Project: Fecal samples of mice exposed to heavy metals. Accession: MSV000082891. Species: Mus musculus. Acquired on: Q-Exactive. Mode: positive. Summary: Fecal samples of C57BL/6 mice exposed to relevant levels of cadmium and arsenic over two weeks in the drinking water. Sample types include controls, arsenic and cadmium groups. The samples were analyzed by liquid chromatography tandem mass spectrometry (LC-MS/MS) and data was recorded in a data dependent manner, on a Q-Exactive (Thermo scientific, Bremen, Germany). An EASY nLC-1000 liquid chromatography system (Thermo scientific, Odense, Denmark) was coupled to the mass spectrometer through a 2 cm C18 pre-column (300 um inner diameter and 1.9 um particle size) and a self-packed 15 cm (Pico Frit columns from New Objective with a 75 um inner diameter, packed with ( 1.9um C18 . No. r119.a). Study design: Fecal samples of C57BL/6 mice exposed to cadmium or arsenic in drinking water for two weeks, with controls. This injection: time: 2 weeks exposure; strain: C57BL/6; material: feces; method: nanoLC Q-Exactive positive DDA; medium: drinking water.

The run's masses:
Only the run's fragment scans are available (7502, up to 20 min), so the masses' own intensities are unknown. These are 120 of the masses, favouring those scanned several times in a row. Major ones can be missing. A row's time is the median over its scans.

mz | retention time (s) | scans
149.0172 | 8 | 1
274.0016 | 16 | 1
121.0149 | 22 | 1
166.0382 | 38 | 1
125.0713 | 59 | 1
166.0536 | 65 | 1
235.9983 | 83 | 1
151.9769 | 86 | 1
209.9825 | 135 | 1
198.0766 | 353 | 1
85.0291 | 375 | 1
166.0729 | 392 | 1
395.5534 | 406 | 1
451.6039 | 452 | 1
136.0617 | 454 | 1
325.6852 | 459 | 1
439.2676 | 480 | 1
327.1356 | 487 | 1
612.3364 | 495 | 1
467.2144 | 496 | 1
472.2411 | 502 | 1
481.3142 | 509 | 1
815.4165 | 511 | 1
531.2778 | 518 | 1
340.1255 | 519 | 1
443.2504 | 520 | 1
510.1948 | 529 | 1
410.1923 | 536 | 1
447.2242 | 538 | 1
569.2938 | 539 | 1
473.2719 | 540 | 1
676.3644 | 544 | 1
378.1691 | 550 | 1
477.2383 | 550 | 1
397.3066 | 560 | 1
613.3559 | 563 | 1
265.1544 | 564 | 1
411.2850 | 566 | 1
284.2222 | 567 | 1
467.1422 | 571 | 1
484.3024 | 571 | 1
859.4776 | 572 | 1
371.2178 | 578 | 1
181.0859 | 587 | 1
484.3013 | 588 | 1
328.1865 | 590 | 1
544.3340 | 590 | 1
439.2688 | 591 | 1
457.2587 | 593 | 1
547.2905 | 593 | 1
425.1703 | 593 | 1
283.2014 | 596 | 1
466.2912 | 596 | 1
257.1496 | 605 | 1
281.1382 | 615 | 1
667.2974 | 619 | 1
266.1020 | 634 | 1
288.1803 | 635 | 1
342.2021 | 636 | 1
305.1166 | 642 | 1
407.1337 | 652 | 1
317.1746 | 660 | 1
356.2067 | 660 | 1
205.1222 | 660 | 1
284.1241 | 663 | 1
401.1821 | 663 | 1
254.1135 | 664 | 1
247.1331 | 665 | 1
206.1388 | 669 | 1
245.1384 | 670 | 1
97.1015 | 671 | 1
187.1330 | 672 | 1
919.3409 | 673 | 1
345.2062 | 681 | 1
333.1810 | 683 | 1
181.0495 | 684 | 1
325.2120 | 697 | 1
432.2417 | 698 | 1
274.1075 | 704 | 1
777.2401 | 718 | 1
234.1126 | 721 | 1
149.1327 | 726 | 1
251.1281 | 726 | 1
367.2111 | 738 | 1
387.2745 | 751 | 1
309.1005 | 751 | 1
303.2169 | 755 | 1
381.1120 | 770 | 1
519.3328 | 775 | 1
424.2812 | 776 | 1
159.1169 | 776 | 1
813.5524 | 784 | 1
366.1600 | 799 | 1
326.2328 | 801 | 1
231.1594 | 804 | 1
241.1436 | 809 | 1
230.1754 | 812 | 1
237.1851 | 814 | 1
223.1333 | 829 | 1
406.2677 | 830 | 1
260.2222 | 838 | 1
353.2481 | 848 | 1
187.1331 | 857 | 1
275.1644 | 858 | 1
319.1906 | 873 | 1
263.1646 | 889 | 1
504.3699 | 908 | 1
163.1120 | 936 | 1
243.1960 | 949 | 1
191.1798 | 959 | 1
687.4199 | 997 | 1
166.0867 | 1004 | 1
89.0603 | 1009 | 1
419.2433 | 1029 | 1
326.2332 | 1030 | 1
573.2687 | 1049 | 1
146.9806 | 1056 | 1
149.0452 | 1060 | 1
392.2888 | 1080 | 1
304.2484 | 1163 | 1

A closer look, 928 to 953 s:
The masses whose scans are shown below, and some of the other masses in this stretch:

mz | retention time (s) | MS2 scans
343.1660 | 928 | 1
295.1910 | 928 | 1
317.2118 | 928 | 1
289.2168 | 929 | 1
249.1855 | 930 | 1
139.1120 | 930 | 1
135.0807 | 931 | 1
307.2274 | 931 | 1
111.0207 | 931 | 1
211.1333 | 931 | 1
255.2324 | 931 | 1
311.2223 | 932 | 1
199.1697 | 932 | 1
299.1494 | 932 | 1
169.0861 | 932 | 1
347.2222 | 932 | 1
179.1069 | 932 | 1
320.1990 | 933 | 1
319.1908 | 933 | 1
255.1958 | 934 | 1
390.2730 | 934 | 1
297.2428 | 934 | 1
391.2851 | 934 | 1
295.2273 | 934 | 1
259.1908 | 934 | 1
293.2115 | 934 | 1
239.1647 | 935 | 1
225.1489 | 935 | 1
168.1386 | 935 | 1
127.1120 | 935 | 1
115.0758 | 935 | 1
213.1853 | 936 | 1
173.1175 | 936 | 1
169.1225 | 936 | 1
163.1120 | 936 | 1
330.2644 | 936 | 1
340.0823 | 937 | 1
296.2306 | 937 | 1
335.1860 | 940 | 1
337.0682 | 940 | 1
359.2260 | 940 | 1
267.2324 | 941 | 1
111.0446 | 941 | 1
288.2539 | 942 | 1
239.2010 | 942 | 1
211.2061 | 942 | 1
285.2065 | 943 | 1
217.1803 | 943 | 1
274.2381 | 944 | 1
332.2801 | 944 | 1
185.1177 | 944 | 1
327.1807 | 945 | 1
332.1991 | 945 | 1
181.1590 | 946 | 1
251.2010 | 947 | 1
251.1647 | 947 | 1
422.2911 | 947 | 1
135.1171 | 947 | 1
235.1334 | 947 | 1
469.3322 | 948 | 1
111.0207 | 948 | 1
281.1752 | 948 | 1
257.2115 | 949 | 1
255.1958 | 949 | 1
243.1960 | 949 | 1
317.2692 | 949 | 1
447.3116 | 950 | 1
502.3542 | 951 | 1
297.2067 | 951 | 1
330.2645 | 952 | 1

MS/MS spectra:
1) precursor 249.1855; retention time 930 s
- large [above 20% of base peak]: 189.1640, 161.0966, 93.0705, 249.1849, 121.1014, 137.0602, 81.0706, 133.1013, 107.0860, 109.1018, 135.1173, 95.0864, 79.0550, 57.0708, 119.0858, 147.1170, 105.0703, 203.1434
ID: Composition C16H25O2+; not identified further. (p = 1.00).
Peak formulas, by exact mass:
- 57.0708: C4H9+
- 79.0550: C6H7+
- 81.0706: C6H9+
- 93.0705: C7H9+
- 95.0864: C7H11+
- 105.0703: C8H9+
- 107.0860: C8H11+
- 109.1018: C8H13+
- 119.0858: C9H11+
- 121.1014: C9H13+
- 133.1013: C10H13+
- 135.1173: C10H15+
- 137.0602: C8H9O2+
- 147.1170: C11H15+
- 161.0966: C11H13O+
- 189.1640: C14H21+
- 203.1434: C14H19O+
- 249.1849: C16H25O2+ (precursor)

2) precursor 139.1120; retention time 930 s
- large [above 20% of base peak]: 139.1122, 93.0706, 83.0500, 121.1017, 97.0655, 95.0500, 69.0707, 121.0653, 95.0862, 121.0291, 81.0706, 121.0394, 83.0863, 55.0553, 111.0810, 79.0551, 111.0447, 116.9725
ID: Composition C9H15O+; not identified further. (p = 0.99).
Peak formulas, by exact mass:
- 55.0553: C4H7+
- 69.0707: C5H9+
- 79.0551: C6H7+
- 81.0706: C6H9+
- 83.0500: C5H7O+
- 83.0863: C6H11+
- 93.0706: C7H9+
- 95.0500: C6H7O+
- 95.0862: C7H11+
- 97.0655: C6H9O+
- 111.0810: C7H11O+
- 121.1017: C9H13+
- 139.1122: C9H15O+ (precursor)

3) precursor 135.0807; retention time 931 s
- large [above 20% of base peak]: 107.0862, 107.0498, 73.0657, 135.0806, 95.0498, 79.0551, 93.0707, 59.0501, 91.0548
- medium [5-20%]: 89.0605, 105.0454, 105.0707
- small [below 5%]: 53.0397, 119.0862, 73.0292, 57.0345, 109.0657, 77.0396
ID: Composition C9H11O+; not identified further. (p = 1.00).
Peak formulas, by exact mass:
- 53.0397: C4H5+
- 59.0501: C3H7O+
- 79.0551: C6H7+
- 91.0548: C7H7+
- 93.0707: C7H9+
- 95.0498: C6H7O+
- 105.0707: C8H9+
- 107.0498: C7H7O+
- 107.0862: C8H11+
- 135.0806: C9H11O+ (precursor)

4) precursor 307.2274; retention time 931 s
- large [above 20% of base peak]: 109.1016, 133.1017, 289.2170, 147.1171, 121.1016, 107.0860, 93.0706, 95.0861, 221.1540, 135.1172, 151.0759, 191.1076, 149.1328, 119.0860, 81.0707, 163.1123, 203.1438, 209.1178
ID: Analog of FA 18:4; mass difference +30.0106, +CH2O. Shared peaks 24, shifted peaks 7. Likely C19H30O3, observed as [M+H]+. The formula is firmer than the structure.
Peak formulas, by exact mass:
- 81.0707: C6H9+
- 93.0706: C7H9+
- 95.0861: C7H11+
- 107.0860: C8H11+
- 109.1016: C8H13+
- 119.0860: C9H11+
- 121.1016: C9H13+
- 133.1017: C10H13+
- 135.1172: C10H15+
- 147.1171: C11H15+
- 149.1328: C11H17+
- 151.0759: C9H11O2+
- 163.1123: C11H15O+
- 203.1438: C14H19O+
- 209.1178: C12H17O3+
- 221.1540: C14H21O2+
- 289.2170: C19H29O2+

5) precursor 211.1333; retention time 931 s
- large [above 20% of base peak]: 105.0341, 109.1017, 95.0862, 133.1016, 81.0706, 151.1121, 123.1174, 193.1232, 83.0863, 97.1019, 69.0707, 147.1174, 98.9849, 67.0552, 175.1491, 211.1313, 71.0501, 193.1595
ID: Composition C12H19O3+; not identified further. (p = 1.00).
Peak formulas, by exact mass:
- 67.0552: C5H7+
- 69.0707: C5H9+
- 71.0501: C4H7O+
- 81.0706: C6H9+
- 83.0863: C6H11+
- 95.0862: C7H11+
- 97.1019: C7H13+
- 105.0341: C7H5O+
- 109.1017: C8H13+
- 123.1174: C9H15+
- 133.1016: C10H13+
- 147.1174: C11H15+
- 151.1121: C10H15O+
- 193.1232: C12H17O2+

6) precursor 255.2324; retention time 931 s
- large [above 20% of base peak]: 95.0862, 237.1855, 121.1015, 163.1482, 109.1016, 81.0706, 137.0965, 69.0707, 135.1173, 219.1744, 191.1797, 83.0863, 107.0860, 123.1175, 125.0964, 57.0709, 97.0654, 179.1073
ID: Composition C16H31O2+; not identified further. (p = 1.00).
Peak formulas, by exact mass:
- 57.0709: C4H9+
- 69.0707: C5H9+
- 81.0706: C6H9+
- 83.0863: C6H11+
- 95.0862: C7H11+
- 97.0654: C6H9O+
- 107.0860: C8H11+
- 109.1016: C8H13+
- 121.1015: C9H13+
- 123.1175: C9H15+
- 125.0964: C8H13O+
- 135.1173: C10H15+
- 137.0965: C9H13O+
- 191.1797: C14H23+

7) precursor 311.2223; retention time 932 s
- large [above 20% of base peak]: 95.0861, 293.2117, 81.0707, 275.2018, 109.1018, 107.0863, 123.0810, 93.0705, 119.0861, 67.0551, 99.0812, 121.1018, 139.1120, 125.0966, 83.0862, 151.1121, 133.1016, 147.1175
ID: Composition C18H31O4+; not identified further. (p = 1.00).
Peak formulas, by exact mass:
- 67.0551: C5H7+
- 81.0707: C6H9+
- 83.0862: C6H11+
- 93.0705: C7H9+
- 95.0861: C7H11+
- 99.0812: C6H11O+
- 107.0863: C8H11+
- 109.1018: C8H13+
- 119.0861: C9H11+
- 121.1018: C9H13+
- 123.0810: C8H11O+
- 125.0966: C8H13O+
- 133.1016: C10H13+
- 139.1120: C9H15O+
- 147.1175: C11H15+
- 151.1121: C10H15O+
- 275.2018: C18H27O2+
- 293.2117: C18H29O3+

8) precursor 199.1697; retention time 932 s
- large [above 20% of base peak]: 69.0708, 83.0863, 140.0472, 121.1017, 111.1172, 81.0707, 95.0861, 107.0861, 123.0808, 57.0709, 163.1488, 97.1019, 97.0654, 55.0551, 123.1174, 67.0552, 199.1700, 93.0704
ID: C12H23O2+; most likely C12H22O2 as [M+H]+. No structure assigned. (p = 0.99).
Peak formulas, by exact mass:
- 55.0551: C4H7+
- 57.0709: C4H9+
- 67.0552: C5H7+
- 69.0708: C5H9+
- 81.0707: C6H9+
- 83.0863: C6H11+
- 93.0704: C7H9+
- 95.0861: C7H11+
- 97.0654: C6H9O+
- 97.1019: C7H13+
- 107.0861: C8H11+
- 111.1172: C8H15+
- 121.1017: C9H13+
- 123.1174: C9H15+
- 163.1488: C12H19+
- 199.1700: C12H23O2+ (precursor)

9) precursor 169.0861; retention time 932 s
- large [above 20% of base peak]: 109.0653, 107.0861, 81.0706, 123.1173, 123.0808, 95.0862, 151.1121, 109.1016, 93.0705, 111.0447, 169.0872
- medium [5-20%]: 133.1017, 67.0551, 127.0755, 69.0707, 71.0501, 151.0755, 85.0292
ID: C9H13O3+; most likely C9H12O3 as [M+H]+. No structure assigned. (p = 0.78).
Peak formulas, by exact mass:
- 67.0551: C5H7+
- 69.0707: C5H9+
- 71.0501: C4H7O+
- 81.0706: C6H9+
- 85.0292: C4H5O2+
- 93.0705: C7H9+
- 95.0862: C7H11+
- 107.0861: C8H11+
- 109.0653: C7H9O+
- 111.0447: C6H7O2+
- 123.0808: C8H11O+
- 127.0755: C7H11O2+
- 151.0755: C9H11O2+
- 169.0872: C9H13O3+ (precursor)

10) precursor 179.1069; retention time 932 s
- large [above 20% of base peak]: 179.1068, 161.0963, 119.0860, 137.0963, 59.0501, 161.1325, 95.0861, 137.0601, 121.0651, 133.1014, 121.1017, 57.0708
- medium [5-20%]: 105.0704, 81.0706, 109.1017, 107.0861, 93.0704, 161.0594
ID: Composition C11H15O2+; not identified further. (p = 1.00).
Peak formulas, by exact mass:
- 57.0708: C4H9+
- 59.0501: C3H7O+
- 81.0706: C6H9+
- 93.0704: C7H9+
- 95.0861: C7H11+
- 105.0704: C8H9+
- 107.0861: C8H11+
- 109.1017: C8H13+
- 119.0860: C9H11+
- 121.0651: C8H9O+
- 121.1017: C9H13+
- 133.1014: C10H13+
- 137.0601: C8H9O2+
- 137.0963: C9H13O+
- 161.0963: C11H13O+
- 179.1068: C11H15O2+ (precursor)

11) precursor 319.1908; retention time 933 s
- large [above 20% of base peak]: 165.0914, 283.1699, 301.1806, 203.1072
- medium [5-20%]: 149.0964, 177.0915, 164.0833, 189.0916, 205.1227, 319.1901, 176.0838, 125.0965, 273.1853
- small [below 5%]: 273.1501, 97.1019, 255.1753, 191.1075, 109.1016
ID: Composition C19H27O4+; not identified further. (p = 1.00).
Peak formulas, by exact mass:
- 97.1019: C7H13+
- 125.0965: C8H13O+
- 149.0964: C10H13O+
- 165.0914: C10H13O2+
- 177.0915: C11H13O2+
- 189.0916: C12H13O2+
- 191.1075: C12H15O2+
- 203.1072: C13H15O2+
- 205.1227: C13H17O2+
- 255.1753: C18H23O+
- 273.1501: C17H21O3+
- 273.1853: C18H25O2+
- 283.1699: C19H23O2+
- 301.1806: C19H25O3+
- 319.1901: C19H27O4+ (precursor)

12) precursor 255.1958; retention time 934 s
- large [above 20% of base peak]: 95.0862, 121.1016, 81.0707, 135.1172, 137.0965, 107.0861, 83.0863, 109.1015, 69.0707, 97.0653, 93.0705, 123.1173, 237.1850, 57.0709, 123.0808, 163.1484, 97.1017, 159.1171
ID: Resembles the [M+H-H2O]+ spectrum of 8-hydroxy-8-(3-octyloxiran-2-yl)octanoic acid (CCCCCCCCC1OC1C(O)CCCCCCC(=O)O, m/z 297.2424); the precursor differs by -C3H6. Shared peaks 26, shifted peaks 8. Ion formula C15H27O3+. The scaffold is a hypothesis.
Peak formulas, by exact mass:
- 57.0709: C4H9+
- 69.0707: C5H9+
- 81.0707: C6H9+
- 83.0863: C6H11+
- 93.0705: C7H9+
- 95.0862: C7H11+
- 97.0653: C6H9O+
- 97.1017: C7H13+
- 107.0861: C8H11+
- 109.1015: C8H13+
- 121.1016: C9H13+
- 123.0808: C8H11O+
- 123.1173: C9H15+
- 135.1172: C10H15+
- 137.0965: C9H13O+
- 159.1171: C12H15+
- 237.1850: C15H25O2+

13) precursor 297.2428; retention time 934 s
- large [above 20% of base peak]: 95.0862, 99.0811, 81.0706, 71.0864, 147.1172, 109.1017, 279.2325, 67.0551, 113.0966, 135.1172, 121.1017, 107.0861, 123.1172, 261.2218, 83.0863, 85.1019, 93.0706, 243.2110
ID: Composition C18H33O3+; not identified further. (p = 1.00).
Peak formulas, by exact mass:
- 67.0551: C5H7+
- 71.0864: C5H11+
- 81.0706: C6H9+
- 83.0863: C6H11+
- 85.1019: C6H13+
- 93.0706: C7H9+
- 95.0862: C7H11+
- 99.0811: C6H11O+
- 107.0861: C8H11+
- 109.1017: C8H13+
- 113.0966: C7H13O+
- 121.1017: C9H13+
- 123.1172: C9H15+
- 135.1172: C10H15+
- 147.1172: C11H15+
- 243.2110: C18H27+
- 261.2218: C18H29O+
- 279.2325: C18H31O2+

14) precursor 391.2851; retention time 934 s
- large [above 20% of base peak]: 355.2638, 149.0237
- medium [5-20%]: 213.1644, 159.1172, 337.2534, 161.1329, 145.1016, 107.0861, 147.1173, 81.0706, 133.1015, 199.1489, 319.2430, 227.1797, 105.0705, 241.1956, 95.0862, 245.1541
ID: [M+H-H2O]+, C24H40O5, C1CC(O)CC2CC(O)C3C(CC(O)C4(C)C(C(C)CCC(=O)O)CCC34)C12C, cholic acid [level 2] Ambiguous: Cygnocholic acid (CC(CCC(=O)O)C1CC(O)C2C3C(O)CC4CC(O)CCC4(C)C3CCC12C) fits too.
Peak formulas, by exact mass:
- 81.0706: C6H9+
- 95.0862: C7H11+
- 105.0705: C8H9+
- 107.0861: C8H11+
- 133.1015: C10H13+
- 145.1016: C11H13+
- 147.1173: C11H15+
- 149.0237: C8H5O3+
- 159.1172: C12H15+
- 161.1329: C12H17+
- 199.1489: C15H19+
- 213.1644: C16H21+
- 227.1797: C17H23+
- 241.1956: C18H25+
- 245.1541: C16H21O2+
- 319.2430: C24H31+
- 337.2534: C24H33O+
- 355.2638: C24H35O2+

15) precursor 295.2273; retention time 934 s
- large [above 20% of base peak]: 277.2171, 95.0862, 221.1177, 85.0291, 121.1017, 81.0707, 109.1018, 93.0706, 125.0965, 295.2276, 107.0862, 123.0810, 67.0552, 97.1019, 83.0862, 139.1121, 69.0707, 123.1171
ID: Composition C18H31O3+; not identified further. (p = 0.97). Likely class: Fatty Acyls. This scan alone may not settle the call.
Peak formulas, by exact mass:
- 67.0552: C5H7+
- 69.0707: C5H9+
- 81.0707: C6H9+
- 83.0862: C6H11+
- 85.0291: C4H5O2+
- 93.0706: C7H9+
- 95.0862: C7H11+
- 97.1019: C7H13+
- 107.0862: C8H11+
- 109.1018: C8H13+
- 121.1017: C9H13+
- 123.0810: C8H11O+
- 123.1171: C9H15+
- 125.0965: C8H13O+
- 139.1121: C9H15O+
- 277.2171: C18H29O2+
- 295.2276: C18H31O3+ (precursor)

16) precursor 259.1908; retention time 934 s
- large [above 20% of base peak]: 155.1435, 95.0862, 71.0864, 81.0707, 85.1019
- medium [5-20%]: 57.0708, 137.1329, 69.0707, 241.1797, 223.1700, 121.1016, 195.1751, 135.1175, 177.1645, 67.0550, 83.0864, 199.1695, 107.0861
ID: C14H27O4+; most likely C14H26O4 as [M+H]+. No structure assigned. (p = 0.96).
Peak formulas, by exact mass:
- 57.0708: C4H9+
- 67.0550: C5H7+
- 69.0707: C5H9+
- 71.0864: C5H11+
- 81.0707: C6H9+
- 83.0864: C6H11+
- 85.1019: C6H13+
- 95.0862: C7H11+
- 107.0861: C8H11+
- 121.1016: C9H13+
- 135.1175: C10H15+
- 137.1329: C10H17+
- 155.1435: C10H19O+
- 177.1645: C13H21+
- 195.1751: C13H23O+
- 199.1695: C12H23O2+
- 223.1700: C14H23O2+
- 241.1797: C14H25O3+
Ranked candidates for C14H26O4 [M+H]+:
- CCCCCCCCCC(=O)CC(O)CC(=O)O (in silico) (0.17)
- other (0.83)

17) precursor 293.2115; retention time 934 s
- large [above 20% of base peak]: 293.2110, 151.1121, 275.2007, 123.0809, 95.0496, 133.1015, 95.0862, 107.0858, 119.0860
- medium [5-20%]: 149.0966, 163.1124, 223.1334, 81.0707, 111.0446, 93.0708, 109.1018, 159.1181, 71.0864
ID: Composition C18H29O3+; not identified further. (p = 1.00).
Peak formulas, by exact mass:
- 71.0864: C5H11+
- 81.0707: C6H9+
- 93.0708: C7H9+
- 95.0496: C6H7O+
- 95.0862: C7H11+
- 107.0858: C8H11+
- 109.1018: C8H13+
- 111.0446: C6H7O2+
- 119.0860: C9H11+
- 123.0809: C8H11O+
- 133.1015: C10H13+
- 149.0966: C10H13O+
- 151.1121: C10H15O+
- 159.1181: C12H15+
- 163.1124: C11H15O+
- 223.1334: C13H19O3+
- 275.2007: C18H27O2+
- 293.2110: C18H29O3+ (precursor)

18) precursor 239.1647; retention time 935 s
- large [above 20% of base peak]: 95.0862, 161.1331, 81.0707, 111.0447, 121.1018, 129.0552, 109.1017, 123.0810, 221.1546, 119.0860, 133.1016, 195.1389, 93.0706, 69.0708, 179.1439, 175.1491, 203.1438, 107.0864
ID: Composition C14H23O3+; not identified further. (p = 1.00).
Peak formulas, by exact mass:
- 69.0708: C5H9+
- 81.0707: C6H9+
- 93.0706: C7H9+
- 95.0862: C7H11+
- 107.0864: C8H11+
- 109.1017: C8H13+
- 111.0447: C6H7O2+
- 119.0860: C9H11+
- 121.1018: C9H13+
- 123.0810: C8H11O+
- 129.0552: C6H9O3+
- 133.1016: C10H13+
- 161.1331: C12H17+
- 175.1491: C13H19+
- 179.1439: C12H19O+
- 195.1389: C12H19O2+
- 203.1438: C14H19O+
- 221.1546: C14H21O2+

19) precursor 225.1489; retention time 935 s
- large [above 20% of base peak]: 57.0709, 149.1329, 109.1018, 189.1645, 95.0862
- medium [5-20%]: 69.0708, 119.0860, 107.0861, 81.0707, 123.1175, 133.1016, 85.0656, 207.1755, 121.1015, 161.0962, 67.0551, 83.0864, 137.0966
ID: Composition C13H21O3+; not identified further. (p = 1.00).
Peak formulas, by exact mass:
- 57.0709: C4H9+
- 67.0551: C5H7+
- 69.0708: C5H9+
- 81.0707: C6H9+
- 83.0864: C6H11+
- 85.0656: C5H9O+
- 95.0862: C7H11+
- 107.0861: C8H11+
- 109.1018: C8H13+
- 119.0860: C9H11+
- 121.1015: C9H13+
- 123.1175: C9H15+
- 133.1016: C10H13+
- 137.0966: C9H13O+
- 149.1329: C11H17+
- 161.0962: C11H13O+

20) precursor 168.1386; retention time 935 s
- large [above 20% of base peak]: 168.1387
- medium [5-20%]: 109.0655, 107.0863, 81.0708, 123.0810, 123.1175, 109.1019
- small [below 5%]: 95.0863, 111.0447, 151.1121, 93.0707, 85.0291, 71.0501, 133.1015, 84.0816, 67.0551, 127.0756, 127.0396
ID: Composition C10H18NO+; not identified further. (p = 1.00).
Peak formulas, by exact mass:
- 67.0551: C5H7+
- 71.0501: C4H7O+
- 81.0708: C6H9+
- 84.0816: C5H10N+
- 93.0707: C7H9+
- 95.0863: C7H11+
- 107.0863: C8H11+
- 109.0655: C7H9O+
- 109.1019: C8H13+
- 123.0810: C8H11O+
- 123.1175: C9H15+
- 133.1015: C10H13+
- 151.1121: C10H15O+
- 168.1387: C10H18NO+ (precursor)

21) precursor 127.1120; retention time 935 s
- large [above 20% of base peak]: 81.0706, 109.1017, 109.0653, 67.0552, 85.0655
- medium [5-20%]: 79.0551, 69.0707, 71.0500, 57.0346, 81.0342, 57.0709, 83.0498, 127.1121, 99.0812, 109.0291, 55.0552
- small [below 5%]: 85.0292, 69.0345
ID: C8H15O+; most likely C8H14O as [M+H]+. No structure assigned. (p = 0.96).
Peak formulas, by exact mass:
- 55.0552: C4H7+
- 57.0346: C3H5O+
- 57.0709: C4H9+
- 67.0552: C5H7+
- 69.0345: C4H5O+
- 69.0707: C5H9+
- 71.0500: C4H7O+
- 79.0551: C6H7+
- 81.0706: C6H9+
- 83.0498: C5H7O+
- 85.0655: C5H9O+
- 99.0812: C6H11O+
- 109.1017: C8H13+
- 127.1121: C8H15O+ (precursor)

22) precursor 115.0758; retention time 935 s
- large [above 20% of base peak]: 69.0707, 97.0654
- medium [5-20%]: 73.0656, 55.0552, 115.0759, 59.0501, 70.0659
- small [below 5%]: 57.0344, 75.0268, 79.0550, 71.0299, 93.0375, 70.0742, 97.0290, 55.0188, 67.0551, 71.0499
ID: C6H11O2+; most likely C6H10O2 as [M+H]+. No structure assigned. (p = 0.99). Likely class: Lactones.
Peak formulas, by exact mass:
- 55.0552: C4H7+
- 57.0344: C3H5O+
- 59.0501: C3H7O+
- 69.0707: C5H9+
- 73.0656: C4H9O+
- 97.0654: C6H9O+
- 115.0759: C6H11O2+ (precursor)

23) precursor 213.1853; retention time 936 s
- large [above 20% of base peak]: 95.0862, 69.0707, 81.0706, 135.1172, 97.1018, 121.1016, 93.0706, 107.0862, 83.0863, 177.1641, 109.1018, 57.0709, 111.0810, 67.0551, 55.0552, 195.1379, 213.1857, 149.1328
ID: C13H25O2+; most likely C13H24O2 as [M+H]+. No structure assigned. (p = 0.88).
Peak formulas, by exact mass:
- 55.0552: C4H7+
- 57.0709: C4H9+
- 67.0551: C5H7+
- 69.0707: C5H9+
- 81.0706: C6H9+
- 83.0863: C6H11+
- 93.0706: C7H9+
- 95.0862: C7H11+
- 97.1018: C7H13+
- 107.0862: C8H11+
- 109.1018: C8H13+
- 111.0810: C7H11O+
- 135.1172: C10H15+
- 149.1328: C11H17+
- 177.1641: C13H21+
- 213.1857: C13H25O2+ (precursor)

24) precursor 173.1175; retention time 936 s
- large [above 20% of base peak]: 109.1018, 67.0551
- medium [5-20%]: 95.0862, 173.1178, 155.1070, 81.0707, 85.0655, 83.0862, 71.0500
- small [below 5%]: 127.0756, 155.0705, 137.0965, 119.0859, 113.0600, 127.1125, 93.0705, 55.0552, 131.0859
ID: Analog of FA 9:2; mass difference +18.0106, +H2O. (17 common, 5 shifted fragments) Ion formula C9H17O3+. Probably water added: a hydrated form, or a less dehydrated ion of the same compound; the site is not known.
Peak formulas, by exact mass:
- 55.0552: C4H7+
- 67.0551: C5H7+
- 71.0500: C4H7O+
- 81.0707: C6H9+
- 83.0862: C6H11+
- 85.0655: C5H9O+
- 93.0705: C7H9+
- 95.0862: C7H11+
- 109.1018: C8H13+
- 113.0600: C6H9O2+
- 119.0859: C9H11+
- 127.0756: C7H11O2+
- 127.1125: C8H15O+
- 137.0965: C9H13O+
- 155.1070: C9H15O2+
- 173.1178: C9H17O3+ (precursor)

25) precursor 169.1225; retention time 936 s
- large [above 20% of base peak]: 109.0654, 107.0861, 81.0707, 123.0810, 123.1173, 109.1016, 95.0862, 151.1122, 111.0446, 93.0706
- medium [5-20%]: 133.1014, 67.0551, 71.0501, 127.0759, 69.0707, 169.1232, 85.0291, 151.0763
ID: Composition C10H17O2+; not identified further. (p = 1.00).
Peak formulas, by exact mass:
- 67.0551: C5H7+
- 69.0707: C5H9+
- 71.0501: C4H7O+
- 81.0707: C6H9+
- 85.0291: C4H5O2+
- 93.0706: C7H9+
- 95.0862: C7H11+
- 107.0861: C8H11+
- 109.0654: C7H9O+
- 109.1016: C8H13+
- 111.0446: C6H7O2+
- 123.0810: C8H11O+
- 123.1173: C9H15+
- 127.0759: C7H11O2+
- 133.1014: C10H13+
- 151.1122: C10H15O+
- 169.1232: C10H17O2+ (precursor)

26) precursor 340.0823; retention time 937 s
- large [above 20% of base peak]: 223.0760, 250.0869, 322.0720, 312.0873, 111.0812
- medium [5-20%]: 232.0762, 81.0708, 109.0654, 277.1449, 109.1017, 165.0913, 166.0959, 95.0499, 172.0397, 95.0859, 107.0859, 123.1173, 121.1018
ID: C18H14NO6+; most likely C18H13NO6 as [M+H]+. No structure assigned. (p = 0.94).
Peak formulas, by exact mass:
- 95.0499: C6H7O+
- 172.0397: C10H6NO2+
- 223.0760: C15H11O2+
- 232.0762: C16H10NO+
- 250.0869: C16H12NO2+
- 312.0873: C17H14NO5+
- 322.0720: C18H12NO5+

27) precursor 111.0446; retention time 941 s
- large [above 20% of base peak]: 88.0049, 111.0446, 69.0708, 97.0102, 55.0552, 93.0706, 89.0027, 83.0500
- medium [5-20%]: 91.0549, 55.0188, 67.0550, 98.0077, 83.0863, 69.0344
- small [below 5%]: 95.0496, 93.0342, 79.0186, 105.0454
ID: C6H7O2+; most likely C6H6O2 as [M+H]+. No structure assigned. Some main peaks are unassigned, so the spectrum may be mixed.

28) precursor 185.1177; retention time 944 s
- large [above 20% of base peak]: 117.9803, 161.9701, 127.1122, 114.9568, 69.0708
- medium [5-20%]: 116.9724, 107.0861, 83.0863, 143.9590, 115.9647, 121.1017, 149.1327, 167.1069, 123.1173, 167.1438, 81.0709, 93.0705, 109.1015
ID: C10H17O3+; most likely C10H16O3 as [M+H]+. No structure assigned. Some main peaks are unassigned, so the spectrum may be mixed.

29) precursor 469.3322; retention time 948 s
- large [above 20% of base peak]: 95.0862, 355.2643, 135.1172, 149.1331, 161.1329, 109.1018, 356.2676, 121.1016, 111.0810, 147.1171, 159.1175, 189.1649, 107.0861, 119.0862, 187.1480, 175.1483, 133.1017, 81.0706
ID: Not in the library, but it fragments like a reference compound (CC(=CCCC(C)C1CCC2(C)C3=CCC4C(C)(C)C(=O)CCC4(C)C3CCC12C)C(=O)O) offset by +13.9793 = +O -H2. 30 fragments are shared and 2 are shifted. Likely C30H44O4, observed as [M+H]+. The scaffold is a hypothesis.
Peak formulas, by exact mass:
- 81.0706: C6H9+
- 95.0862: C7H11+
- 107.0861: C8H11+
- 109.1018: C8H13+
- 111.0810: C7H11O+
- 119.0862: C9H11+
- 121.1016: C9H13+
- 133.1017: C10H13+
- 135.1172: C10H15+
- 147.1171: C11H15+
- 149.1331: C11H17+
- 159.1175: C12H15+
- 161.1329: C12H17+
- 175.1483: C13H19+
- 187.1480: C14H19+
- 189.1649: C14H21+

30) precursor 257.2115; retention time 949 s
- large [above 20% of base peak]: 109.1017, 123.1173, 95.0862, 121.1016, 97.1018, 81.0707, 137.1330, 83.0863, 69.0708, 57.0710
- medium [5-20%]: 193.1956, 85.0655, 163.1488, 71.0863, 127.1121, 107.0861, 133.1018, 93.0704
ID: C15H29O3+; most likely C15H28O3 as [M+H]+. No structure assigned. (p = 0.93).
Peak formulas, by exact mass:
- 57.0710: C4H9+
- 69.0708: C5H9+
- 71.0863: C5H11+
- 81.0707: C6H9+
- 83.0863: C6H11+
- 85.0655: C5H9O+
- 93.0704: C7H9+
- 95.0862: C7H11+
- 97.1018: C7H13+
- 107.0861: C8H11+
- 109.1017: C8H13+
- 121.1016: C9H13+
- 123.1173: C9H15+
- 127.1121: C8H15O+
- 133.1018: C10H13+
- 137.1330: C10H17+
- 163.1488: C12H19+
- 193.1956: C14H25+

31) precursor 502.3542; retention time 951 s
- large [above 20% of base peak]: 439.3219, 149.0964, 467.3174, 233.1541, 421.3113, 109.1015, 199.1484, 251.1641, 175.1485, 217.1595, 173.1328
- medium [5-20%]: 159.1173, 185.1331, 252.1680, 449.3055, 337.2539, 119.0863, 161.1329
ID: Composition C30H48NO5+; not identified further. (p = 0.96). Likely class: Prenol lipids.
Peak formulas, by exact mass:
- 109.1015: C8H13+
- 119.0863: C9H11+
- 149.0964: C10H13O+
- 159.1173: C12H15+
- 161.1329: C12H17+
- 173.1328: C13H17+
- 175.1485: C13H19+
- 185.1331: C14H17+
- 199.1484: C15H19+
- 217.1595: C15H21O+
- 233.1541: C15H21O2+
- 251.1641: C15H23O3+
- 337.2539: C24H33O+
- 421.3113: C29H41O2+
- 439.3219: C29H43O3+
- 449.3055: C30H41O3+
- 467.3174: C30H43O4+

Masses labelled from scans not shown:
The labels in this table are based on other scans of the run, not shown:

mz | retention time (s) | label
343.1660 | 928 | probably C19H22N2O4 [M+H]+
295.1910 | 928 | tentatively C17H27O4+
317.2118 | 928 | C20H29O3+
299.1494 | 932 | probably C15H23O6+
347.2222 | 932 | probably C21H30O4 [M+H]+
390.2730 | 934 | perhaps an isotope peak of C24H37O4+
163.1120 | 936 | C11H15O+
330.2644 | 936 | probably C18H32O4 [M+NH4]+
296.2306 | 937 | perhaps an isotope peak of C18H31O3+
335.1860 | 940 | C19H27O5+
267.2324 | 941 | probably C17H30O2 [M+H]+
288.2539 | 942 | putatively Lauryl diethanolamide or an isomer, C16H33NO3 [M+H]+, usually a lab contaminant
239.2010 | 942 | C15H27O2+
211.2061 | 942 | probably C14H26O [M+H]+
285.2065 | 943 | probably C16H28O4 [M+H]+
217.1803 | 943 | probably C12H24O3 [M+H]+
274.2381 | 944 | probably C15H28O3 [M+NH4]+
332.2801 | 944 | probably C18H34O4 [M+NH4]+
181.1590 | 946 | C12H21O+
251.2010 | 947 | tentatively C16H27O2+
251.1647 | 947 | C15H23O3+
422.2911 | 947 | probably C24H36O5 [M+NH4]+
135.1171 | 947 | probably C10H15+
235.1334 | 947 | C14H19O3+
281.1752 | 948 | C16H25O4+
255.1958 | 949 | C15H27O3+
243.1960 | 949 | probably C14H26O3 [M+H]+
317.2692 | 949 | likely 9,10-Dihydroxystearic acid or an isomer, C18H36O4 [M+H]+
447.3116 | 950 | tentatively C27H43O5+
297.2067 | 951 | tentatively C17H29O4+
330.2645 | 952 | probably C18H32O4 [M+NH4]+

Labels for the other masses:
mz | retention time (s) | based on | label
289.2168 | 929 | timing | probably [M+H-H2O]+ of the molecule that gives 307.2274 (C19H30O3)
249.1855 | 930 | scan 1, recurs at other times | C16H25O2+ (perhaps background, or a peak's tail)
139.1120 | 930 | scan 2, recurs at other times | C9H15O+ (perhaps background, or a peak's tail)
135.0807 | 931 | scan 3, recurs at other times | C9H11O+ (perhaps background, or a peak's tail)
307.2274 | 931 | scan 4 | probably C19H30O3 [M+H]+
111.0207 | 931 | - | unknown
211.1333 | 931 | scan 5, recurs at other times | C12H19O3+ (perhaps background, or a peak's tail)
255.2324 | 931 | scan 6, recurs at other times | C16H31O2+ (perhaps background, or a peak's tail)
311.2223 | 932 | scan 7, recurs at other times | C18H31O4+ (perhaps background, or a peak's tail)
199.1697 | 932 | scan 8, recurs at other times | probably C12H22O2 [M+H]+ (perhaps background, or a peak's tail)
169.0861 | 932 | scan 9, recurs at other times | probably C9H12O3 [M+H]+ (perhaps background, or a peak's tail)
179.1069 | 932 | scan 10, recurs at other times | C11H15O2+ (perhaps background, or a peak's tail)
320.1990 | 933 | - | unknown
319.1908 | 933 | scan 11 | C19H27O4+
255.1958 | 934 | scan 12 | C15H27O3+
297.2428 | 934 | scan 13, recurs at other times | C18H33O3+ (perhaps background, or a peak's tail)
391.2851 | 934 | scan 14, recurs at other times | putatively cholic acid or an isomer, C24H40O5 [M+H-H2O]+ (perhaps background, or a peak's tail)
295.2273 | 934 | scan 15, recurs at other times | probably C18H31O3+ (perhaps background, or a peak's tail)
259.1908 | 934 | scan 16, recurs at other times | probably C14H26O4 [M+H]+ (perhaps background, or a peak's tail)
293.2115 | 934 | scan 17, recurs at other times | C18H29O3+ (perhaps background, or a peak's tail)
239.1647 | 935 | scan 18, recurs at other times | C14H23O3+ (perhaps background, or a peak's tail)
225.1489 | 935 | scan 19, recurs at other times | C13H21O3+ (perhaps background, or a peak's tail)
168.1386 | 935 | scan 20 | C10H18NO+
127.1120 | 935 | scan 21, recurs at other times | probably C8H14O [M+H]+ (perhaps background, or a peak's tail)
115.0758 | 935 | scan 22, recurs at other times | probably C6H10O2 [M+H]+ (perhaps background, or a peak's tail)
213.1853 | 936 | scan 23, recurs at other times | probably C13H24O2 [M+H]+ (perhaps background, or a peak's tail)
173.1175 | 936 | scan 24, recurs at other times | C9H17O3+ (perhaps background, or a peak's tail)
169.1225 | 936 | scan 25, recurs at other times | C10H17O2+ (perhaps background, or a peak's tail)
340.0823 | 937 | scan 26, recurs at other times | probably C18H13NO6 [M+H]+ (perhaps background, or a peak's tail)
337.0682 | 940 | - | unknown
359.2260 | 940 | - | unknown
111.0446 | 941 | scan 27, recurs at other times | probably C6H6O2 [M+H]+ (the spectrum may be mixed) (perhaps background, or a peak's tail)
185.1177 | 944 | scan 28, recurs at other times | probably C10H16O3 [M+H]+ (the spectrum may be mixed) (perhaps background, or a peak's tail)
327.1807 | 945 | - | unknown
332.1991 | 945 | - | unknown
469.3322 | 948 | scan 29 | probably C30H44O4 [M+H]+
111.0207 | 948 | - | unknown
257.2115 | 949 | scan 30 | probably C15H28O3 [M+H]+
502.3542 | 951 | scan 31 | C30H48NO5+

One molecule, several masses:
- At 931 s, 2 masses probably come from one molecule, C19H30O3: 307.2274 [M+H]+ and 289.2168 [M+H-H2O]+.